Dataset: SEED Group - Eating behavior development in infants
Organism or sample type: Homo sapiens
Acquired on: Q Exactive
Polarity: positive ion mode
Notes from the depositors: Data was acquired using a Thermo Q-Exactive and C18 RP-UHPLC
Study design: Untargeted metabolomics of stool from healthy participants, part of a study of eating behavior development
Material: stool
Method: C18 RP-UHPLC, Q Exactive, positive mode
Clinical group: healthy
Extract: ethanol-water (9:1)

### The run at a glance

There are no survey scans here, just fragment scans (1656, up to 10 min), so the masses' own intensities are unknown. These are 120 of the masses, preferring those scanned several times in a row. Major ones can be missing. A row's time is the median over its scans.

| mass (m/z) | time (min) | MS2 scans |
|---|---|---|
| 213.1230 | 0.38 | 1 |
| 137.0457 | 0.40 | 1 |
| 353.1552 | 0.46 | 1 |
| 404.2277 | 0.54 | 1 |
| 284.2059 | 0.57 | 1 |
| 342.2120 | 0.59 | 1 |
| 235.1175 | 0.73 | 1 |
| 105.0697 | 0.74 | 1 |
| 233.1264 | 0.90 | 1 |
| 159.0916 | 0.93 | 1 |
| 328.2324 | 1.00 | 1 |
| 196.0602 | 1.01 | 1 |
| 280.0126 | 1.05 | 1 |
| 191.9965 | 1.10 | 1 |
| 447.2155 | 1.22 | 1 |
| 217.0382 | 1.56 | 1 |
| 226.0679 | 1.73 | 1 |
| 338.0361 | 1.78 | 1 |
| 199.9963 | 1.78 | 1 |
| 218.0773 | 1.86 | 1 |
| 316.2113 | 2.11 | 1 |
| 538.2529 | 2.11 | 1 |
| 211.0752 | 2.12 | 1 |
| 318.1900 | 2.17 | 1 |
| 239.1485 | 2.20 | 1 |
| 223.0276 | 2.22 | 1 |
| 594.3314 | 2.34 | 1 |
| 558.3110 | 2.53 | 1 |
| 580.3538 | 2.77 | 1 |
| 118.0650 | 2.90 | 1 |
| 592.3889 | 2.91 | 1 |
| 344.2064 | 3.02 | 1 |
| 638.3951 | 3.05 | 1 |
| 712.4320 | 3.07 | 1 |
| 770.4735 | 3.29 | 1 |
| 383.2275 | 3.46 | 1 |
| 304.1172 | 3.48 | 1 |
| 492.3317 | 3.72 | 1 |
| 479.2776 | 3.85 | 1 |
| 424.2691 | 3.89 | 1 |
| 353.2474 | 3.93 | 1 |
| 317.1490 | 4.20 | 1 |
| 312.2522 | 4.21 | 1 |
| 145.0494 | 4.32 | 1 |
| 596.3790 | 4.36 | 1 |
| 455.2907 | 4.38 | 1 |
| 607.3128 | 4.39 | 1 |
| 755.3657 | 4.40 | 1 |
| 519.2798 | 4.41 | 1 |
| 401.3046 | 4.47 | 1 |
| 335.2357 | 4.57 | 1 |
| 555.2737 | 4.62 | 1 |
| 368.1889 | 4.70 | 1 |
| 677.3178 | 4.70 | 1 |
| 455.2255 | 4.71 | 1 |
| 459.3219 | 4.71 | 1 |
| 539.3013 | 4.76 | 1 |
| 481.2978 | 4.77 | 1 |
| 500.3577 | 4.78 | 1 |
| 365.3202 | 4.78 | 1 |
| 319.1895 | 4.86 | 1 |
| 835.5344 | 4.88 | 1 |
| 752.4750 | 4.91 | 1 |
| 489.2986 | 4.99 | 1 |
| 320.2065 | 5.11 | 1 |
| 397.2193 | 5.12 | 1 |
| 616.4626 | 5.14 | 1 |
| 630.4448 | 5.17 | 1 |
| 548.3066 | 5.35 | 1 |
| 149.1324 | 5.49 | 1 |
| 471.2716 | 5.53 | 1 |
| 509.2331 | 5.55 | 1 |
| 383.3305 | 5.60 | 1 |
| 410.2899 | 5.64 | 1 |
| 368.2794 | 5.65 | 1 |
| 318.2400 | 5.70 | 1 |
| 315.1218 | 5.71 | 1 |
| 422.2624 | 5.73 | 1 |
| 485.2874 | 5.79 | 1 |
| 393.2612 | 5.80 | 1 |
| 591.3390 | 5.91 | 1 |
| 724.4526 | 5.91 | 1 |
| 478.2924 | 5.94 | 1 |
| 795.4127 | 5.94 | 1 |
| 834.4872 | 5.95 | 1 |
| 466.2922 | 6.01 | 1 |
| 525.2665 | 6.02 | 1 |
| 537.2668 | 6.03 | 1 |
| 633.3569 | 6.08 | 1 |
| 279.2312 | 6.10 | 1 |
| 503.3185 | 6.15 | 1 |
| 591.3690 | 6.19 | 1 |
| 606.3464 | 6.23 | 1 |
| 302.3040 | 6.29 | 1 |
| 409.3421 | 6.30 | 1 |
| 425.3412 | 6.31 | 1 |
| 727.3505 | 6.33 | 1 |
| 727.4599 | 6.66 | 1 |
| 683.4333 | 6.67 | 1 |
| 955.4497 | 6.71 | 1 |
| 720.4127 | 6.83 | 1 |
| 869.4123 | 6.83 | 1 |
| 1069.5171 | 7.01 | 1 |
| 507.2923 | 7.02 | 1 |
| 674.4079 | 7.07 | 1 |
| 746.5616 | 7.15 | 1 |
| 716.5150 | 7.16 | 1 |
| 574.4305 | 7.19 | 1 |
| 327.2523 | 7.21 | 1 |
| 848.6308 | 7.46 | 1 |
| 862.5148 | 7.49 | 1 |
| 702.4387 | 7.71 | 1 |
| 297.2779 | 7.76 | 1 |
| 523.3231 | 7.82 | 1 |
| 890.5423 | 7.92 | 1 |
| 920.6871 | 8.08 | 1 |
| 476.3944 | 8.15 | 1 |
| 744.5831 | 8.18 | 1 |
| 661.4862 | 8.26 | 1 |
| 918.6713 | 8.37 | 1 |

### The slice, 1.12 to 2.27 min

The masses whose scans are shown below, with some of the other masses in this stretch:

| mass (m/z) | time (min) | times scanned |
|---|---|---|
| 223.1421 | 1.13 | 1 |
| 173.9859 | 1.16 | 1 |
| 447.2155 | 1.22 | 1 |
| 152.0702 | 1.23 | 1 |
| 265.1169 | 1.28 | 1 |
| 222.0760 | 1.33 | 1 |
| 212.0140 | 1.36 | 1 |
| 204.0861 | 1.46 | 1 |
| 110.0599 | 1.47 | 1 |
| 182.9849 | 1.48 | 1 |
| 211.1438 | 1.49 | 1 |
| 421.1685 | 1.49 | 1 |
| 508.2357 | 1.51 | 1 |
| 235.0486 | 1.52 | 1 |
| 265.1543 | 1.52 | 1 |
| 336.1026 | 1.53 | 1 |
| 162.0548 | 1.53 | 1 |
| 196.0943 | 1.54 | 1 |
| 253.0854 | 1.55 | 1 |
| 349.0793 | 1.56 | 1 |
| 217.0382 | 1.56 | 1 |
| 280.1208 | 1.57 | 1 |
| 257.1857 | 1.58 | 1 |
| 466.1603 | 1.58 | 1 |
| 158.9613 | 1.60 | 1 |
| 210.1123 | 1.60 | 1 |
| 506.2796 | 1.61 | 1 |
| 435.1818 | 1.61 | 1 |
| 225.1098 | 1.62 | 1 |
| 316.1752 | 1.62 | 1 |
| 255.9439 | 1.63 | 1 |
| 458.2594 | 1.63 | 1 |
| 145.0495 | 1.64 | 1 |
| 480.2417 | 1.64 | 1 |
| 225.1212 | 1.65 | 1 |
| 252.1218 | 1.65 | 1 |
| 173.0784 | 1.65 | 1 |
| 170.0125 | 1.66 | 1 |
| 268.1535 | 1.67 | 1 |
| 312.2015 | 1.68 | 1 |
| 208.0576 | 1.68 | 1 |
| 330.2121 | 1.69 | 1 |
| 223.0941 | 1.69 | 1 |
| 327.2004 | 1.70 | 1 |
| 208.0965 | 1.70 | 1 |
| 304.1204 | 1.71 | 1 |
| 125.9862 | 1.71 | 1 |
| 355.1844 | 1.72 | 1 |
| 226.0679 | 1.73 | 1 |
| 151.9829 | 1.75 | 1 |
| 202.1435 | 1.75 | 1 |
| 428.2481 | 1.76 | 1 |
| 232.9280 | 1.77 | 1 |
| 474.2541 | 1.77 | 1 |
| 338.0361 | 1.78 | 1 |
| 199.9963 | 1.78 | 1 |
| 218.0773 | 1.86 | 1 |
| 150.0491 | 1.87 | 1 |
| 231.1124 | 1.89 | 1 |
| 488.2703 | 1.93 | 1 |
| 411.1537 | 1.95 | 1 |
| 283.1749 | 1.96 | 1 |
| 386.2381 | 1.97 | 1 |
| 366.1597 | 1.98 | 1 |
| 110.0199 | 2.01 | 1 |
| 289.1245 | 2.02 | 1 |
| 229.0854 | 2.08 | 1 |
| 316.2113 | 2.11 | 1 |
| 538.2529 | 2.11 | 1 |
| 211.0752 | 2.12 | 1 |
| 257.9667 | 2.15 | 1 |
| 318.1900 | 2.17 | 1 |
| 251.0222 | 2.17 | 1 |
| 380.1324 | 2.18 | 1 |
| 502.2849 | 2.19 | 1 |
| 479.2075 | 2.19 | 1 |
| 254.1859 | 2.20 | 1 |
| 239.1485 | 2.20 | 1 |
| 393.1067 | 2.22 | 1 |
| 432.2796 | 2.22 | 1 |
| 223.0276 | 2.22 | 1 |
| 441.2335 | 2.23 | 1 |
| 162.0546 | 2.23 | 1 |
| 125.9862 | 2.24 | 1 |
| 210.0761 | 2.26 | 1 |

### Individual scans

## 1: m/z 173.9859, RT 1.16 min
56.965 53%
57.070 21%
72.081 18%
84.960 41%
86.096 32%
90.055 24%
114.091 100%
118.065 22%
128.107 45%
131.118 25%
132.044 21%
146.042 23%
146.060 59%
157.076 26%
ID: Unknown.

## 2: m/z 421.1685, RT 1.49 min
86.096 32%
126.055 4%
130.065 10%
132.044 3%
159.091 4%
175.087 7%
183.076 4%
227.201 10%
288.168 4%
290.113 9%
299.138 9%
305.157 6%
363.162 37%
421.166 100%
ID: By mass alone: 159.091 C10H11N2+, 130.065 C9H8N+, 126.055 C6H8NO2+, 86.096 C5H12N+. Commonly read as 130.065 (indole methylene), 86.096 (leucine or isoleucine immonium), though other structures fit.

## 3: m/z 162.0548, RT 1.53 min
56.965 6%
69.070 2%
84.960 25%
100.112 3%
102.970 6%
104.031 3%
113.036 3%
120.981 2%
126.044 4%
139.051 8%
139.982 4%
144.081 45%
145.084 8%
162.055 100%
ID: Ion formula probably C9H8NO2+.

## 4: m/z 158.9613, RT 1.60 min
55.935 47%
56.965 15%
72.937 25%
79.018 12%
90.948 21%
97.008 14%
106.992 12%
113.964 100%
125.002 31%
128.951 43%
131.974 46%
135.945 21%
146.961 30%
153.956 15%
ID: Reads as salt cluster ion.

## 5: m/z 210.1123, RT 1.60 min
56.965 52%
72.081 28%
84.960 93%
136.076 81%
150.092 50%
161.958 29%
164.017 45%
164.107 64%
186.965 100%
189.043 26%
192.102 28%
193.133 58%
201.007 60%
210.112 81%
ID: Ion C11H16NO3+, likely [M+H]+ of C11H15NO3; structure open. Some main peaks are unassigned, so the spectrum may be mixed.

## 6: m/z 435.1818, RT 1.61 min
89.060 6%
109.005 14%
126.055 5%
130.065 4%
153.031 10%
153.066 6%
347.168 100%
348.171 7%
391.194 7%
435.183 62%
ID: Ion formula probably C17H32NaO11+. Another ion of the same compound would help confirm this.

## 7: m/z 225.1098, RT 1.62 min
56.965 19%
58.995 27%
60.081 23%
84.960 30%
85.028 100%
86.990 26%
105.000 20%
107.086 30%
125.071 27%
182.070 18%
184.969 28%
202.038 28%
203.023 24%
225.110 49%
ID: By mass alone: 85.028 C4H5O2+, 60.081 C3H10N+. Commonly read as 85.028 (the acylcarnitine marker), though other structures fit.

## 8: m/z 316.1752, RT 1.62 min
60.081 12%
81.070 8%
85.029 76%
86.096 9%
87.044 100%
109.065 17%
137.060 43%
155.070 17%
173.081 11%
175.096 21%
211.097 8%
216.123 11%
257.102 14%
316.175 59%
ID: CAR 8:2;O2, C15H25NO6, [M+H]+; acylcarnitine by its class-specific fragments. Only the carbons, unsaturation and extra oxygens of the chain are known.

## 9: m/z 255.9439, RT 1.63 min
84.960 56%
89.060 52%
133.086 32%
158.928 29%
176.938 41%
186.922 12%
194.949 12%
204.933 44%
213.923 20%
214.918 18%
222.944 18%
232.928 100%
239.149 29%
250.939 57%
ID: Reads as inorganic or metal-containing ion.

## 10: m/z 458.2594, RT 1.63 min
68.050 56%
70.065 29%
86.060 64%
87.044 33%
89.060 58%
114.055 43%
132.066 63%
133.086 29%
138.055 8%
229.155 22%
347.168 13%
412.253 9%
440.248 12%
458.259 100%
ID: Ion C19H40NO11+, likely [M+H]+ of C19H39NO11; structure open.

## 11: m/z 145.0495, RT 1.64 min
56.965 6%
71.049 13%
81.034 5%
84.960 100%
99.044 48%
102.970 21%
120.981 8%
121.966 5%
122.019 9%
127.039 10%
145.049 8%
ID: Ion formula probably C6H9O4+. Some main peaks are unassigned, so the spectrum may be mixed.

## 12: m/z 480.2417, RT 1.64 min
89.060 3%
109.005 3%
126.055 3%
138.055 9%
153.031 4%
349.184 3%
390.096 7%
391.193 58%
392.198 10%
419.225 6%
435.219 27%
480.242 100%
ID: Appears at about the same time as scan 10, and the two masses fit one molecule, C19H39NO11, as [M+H]+ there and [M+Na]+ here. That would make the ion C19H39NNaO11+.

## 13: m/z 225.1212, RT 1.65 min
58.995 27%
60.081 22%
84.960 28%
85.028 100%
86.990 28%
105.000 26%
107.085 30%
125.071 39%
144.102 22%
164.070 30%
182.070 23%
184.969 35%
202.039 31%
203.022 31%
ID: The ion is C9H18N2NaO3+. Another ion of the same compound would help confirm this.

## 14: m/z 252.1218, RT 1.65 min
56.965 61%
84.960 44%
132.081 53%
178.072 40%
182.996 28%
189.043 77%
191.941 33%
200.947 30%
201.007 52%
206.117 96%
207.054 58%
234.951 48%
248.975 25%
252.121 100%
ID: Precursor loses CH2O2 to 206.117. By mass alone: 132.081 C9H10N+.

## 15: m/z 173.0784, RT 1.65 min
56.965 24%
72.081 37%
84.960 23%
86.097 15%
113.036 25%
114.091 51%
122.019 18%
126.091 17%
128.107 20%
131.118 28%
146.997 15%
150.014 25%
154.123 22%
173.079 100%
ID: No annotation.

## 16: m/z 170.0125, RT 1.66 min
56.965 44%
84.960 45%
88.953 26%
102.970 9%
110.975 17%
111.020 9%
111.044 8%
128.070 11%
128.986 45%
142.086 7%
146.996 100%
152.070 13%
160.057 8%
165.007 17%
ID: Probably not a sample metabolite as such: calcium adduct ion, CaC5H8NO3+.

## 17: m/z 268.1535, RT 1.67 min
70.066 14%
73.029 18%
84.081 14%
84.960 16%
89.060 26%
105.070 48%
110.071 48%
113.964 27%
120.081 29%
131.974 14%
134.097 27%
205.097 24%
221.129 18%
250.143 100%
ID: Ion formula probably C14H22NO4+.

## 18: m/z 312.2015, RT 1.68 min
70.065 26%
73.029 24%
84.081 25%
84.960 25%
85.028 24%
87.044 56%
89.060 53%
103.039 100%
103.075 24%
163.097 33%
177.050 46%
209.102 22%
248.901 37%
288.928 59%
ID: Ion formula probably C13H30NO7+. A better scan would help confirm this.

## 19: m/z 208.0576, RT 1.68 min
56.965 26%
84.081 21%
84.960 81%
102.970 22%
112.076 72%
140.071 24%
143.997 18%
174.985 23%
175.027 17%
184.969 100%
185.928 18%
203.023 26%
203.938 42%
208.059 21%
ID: The ion is C8H11NNaO4+. Another ion of the same compound would help confirm this. Some main peaks are unassigned, so the spectrum may be mixed.

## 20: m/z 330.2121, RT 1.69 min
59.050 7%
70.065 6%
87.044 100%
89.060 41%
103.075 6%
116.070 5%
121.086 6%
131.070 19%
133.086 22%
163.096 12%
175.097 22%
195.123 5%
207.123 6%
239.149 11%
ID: Ion C13H32NO8+, likely [M+NH4]+ of C13H28O8; structure open. Class: Organooxygen compounds.
Candidates for C13H28O8 [M+NH4]+, with the chance of each:
- OCCOCCOCCOCCOCCOCC(O)CO (6%)
- COC(O)COCCOCCOCCOCCOCCO (5%)
- something else (89%)

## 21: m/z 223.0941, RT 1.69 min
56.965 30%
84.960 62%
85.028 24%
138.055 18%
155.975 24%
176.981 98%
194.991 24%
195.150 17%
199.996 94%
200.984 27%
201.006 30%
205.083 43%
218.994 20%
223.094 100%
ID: Precursor loses H2O to 205.083. By mass alone: 85.028 C4H5O2+.

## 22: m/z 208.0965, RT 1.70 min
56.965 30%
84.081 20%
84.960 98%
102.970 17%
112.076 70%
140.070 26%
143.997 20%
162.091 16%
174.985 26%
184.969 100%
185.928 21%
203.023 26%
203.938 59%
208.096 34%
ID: Ion formula probably C11H14NO3+. Some main peaks are unassigned, so the spectrum may be mixed.

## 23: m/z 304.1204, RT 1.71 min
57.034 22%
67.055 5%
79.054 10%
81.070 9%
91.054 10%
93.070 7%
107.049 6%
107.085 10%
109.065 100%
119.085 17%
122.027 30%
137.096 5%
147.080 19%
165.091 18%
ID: Ion C13H22NO5S+, likely [M+H]+ of C13H21NO5S; structure open.

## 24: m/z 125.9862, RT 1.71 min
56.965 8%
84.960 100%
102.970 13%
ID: Probably not a sample metabolite as such: calcium adduct ion, CaC3H4NO2+.

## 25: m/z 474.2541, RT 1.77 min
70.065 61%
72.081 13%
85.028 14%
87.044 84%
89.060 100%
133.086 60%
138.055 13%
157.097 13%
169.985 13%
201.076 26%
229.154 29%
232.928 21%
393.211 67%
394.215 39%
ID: The ion is C19H40NO12+.

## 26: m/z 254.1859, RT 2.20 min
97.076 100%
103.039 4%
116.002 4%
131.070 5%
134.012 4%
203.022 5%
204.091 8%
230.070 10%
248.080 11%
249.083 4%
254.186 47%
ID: Ion formula probably C13H24N3O2+.

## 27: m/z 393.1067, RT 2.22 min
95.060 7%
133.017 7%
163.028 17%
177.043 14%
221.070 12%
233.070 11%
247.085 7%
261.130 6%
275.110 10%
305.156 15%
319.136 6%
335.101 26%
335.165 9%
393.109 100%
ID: By mass alone: 95.060 C5H7N2+.

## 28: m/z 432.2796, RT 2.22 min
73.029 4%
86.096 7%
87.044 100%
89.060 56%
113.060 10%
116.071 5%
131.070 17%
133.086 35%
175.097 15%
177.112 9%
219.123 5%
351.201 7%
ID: Likely Nonaethylene glycol, OCCOCCOCCOCCOCCOCCOCCOCCOCCO (C18H38O10, [M+NH4]+).
Candidates for C18H38O10 [M+NH4]+, with the chance of each:
- Nonaethylene glycol, OCCOCCOCCOCCOCCOCCOCCOCCOCCO (77%)
- something else (23%)

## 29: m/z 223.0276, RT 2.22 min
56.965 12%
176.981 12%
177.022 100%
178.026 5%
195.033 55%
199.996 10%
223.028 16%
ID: Probably not a sample metabolite as such: calcium adduct ion, CaC9H11O4+.

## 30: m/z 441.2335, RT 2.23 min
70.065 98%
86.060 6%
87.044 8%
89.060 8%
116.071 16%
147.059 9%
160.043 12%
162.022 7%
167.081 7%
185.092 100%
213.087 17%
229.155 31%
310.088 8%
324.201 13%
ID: Ion C20H33N4O7+, likely [M+H]+ of C20H32N4O7; structure open.

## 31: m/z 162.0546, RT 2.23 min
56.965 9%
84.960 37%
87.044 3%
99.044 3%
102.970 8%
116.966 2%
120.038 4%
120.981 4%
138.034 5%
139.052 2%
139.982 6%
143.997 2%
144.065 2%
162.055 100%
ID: Ion formula probably C9H8NO2+. A better scan would help confirm this.

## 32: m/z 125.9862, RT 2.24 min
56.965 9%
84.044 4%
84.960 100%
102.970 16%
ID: Probably not a sample metabolite as such: calcium adduct ion, CaC3H4NO2+.

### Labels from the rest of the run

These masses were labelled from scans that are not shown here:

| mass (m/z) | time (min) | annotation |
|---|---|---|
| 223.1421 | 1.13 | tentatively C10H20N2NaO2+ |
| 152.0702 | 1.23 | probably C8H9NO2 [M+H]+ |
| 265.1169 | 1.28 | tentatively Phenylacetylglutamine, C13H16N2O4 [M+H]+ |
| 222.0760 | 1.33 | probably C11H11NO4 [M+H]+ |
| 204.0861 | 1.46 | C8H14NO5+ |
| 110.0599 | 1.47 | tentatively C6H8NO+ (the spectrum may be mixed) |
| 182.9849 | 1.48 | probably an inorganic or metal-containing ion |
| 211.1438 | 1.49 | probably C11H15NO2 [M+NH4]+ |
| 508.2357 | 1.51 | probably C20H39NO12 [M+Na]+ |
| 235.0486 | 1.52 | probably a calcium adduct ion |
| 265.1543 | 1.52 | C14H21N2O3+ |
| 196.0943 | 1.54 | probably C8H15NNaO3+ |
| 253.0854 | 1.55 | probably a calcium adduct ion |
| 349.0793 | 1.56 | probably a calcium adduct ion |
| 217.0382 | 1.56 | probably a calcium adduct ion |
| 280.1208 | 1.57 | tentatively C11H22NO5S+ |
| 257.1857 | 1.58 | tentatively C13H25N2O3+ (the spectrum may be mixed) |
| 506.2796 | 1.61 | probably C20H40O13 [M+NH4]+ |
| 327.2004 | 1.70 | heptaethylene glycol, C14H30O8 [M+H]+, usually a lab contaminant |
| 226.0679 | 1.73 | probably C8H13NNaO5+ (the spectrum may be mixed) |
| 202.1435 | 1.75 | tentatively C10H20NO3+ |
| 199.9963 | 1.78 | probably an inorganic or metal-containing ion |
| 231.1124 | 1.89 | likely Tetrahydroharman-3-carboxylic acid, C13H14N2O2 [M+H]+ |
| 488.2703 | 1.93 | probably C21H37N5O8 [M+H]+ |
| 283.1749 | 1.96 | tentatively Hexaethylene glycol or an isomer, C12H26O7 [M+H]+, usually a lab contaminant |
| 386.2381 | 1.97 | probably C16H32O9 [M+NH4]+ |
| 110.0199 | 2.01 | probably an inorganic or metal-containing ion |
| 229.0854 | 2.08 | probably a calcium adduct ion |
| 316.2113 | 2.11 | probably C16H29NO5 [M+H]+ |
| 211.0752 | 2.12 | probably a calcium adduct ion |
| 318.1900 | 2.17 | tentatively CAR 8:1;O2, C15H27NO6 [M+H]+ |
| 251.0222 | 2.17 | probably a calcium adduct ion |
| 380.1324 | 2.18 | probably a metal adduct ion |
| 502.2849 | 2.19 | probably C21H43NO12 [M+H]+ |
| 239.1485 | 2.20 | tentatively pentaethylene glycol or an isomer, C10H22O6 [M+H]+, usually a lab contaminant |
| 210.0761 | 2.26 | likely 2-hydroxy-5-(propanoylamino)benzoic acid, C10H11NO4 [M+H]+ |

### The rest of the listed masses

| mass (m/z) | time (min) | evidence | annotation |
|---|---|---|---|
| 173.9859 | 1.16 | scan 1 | no label |
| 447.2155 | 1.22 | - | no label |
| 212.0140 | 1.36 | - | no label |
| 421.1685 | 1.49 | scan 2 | no label |
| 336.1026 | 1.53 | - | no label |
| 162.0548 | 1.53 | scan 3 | tentatively C9H8NO2+ |
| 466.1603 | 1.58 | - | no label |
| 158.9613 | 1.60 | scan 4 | probably a salt cluster ion |
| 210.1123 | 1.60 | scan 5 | probably C11H15NO3 [M+H]+ (the spectrum may be mixed) |
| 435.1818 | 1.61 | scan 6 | tentatively C17H32NaO11+ |
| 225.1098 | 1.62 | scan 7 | no label |
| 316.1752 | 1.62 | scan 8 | CAR 8:2;O2, C15H25NO6 [M+H]+ |
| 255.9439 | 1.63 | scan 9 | probably an inorganic or metal-containing ion |
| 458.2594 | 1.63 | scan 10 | probably C19H39NO11 [M+H]+ |
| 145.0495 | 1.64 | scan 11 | tentatively C6H9O4+ (the spectrum may be mixed) |
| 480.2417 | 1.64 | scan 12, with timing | probably [M+Na]+ of the molecule that gives 458.2594 (C19H39NO11) |
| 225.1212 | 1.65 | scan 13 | probably C9H18N2NaO3+ |
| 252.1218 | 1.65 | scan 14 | no label |
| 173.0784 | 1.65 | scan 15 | no label |
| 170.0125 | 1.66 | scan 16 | probably a calcium adduct ion |
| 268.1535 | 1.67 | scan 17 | tentatively C14H22NO4+ |
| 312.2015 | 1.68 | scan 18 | tentatively C13H30NO7+ |
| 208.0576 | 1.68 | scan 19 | probably C8H11NNaO4+ (the spectrum may be mixed) |
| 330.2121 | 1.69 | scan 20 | probably C13H28O8 [M+NH4]+ |
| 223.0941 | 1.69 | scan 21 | no label |
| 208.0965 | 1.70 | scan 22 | tentatively C11H14NO3+ (the spectrum may be mixed) |
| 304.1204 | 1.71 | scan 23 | probably C13H21NO5S [M+H]+ |
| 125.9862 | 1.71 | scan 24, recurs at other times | probably a calcium adduct ion (perhaps background, or a peak's tail) |
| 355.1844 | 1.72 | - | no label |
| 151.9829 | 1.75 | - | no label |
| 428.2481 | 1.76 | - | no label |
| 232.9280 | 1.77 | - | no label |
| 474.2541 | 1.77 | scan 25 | C19H40NO12+ |
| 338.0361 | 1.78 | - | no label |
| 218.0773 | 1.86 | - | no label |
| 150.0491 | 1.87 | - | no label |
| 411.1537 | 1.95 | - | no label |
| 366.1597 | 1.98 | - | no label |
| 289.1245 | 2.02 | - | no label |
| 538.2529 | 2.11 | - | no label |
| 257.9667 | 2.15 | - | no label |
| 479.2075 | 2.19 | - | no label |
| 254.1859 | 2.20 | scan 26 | tentatively C13H24N3O2+ |
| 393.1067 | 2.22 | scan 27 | no label |
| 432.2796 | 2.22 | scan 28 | likely Nonaethylene glycol, C18H38O10 [M+NH4]+, usually a lab contaminant |
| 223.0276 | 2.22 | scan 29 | probably a calcium adduct ion |
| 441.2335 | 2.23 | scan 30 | probably C20H32N4O7 [M+H]+ |
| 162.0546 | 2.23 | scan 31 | tentatively C9H8NO2+ |
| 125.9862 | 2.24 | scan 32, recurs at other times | probably a calcium adduct ion (perhaps background, or a peak's tail) |

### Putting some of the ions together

- At 1.63 min, 2 masses probably come from one molecule, C19H39NO11: 458.2594 [M+H]+ and 480.2417 [M+Na]+.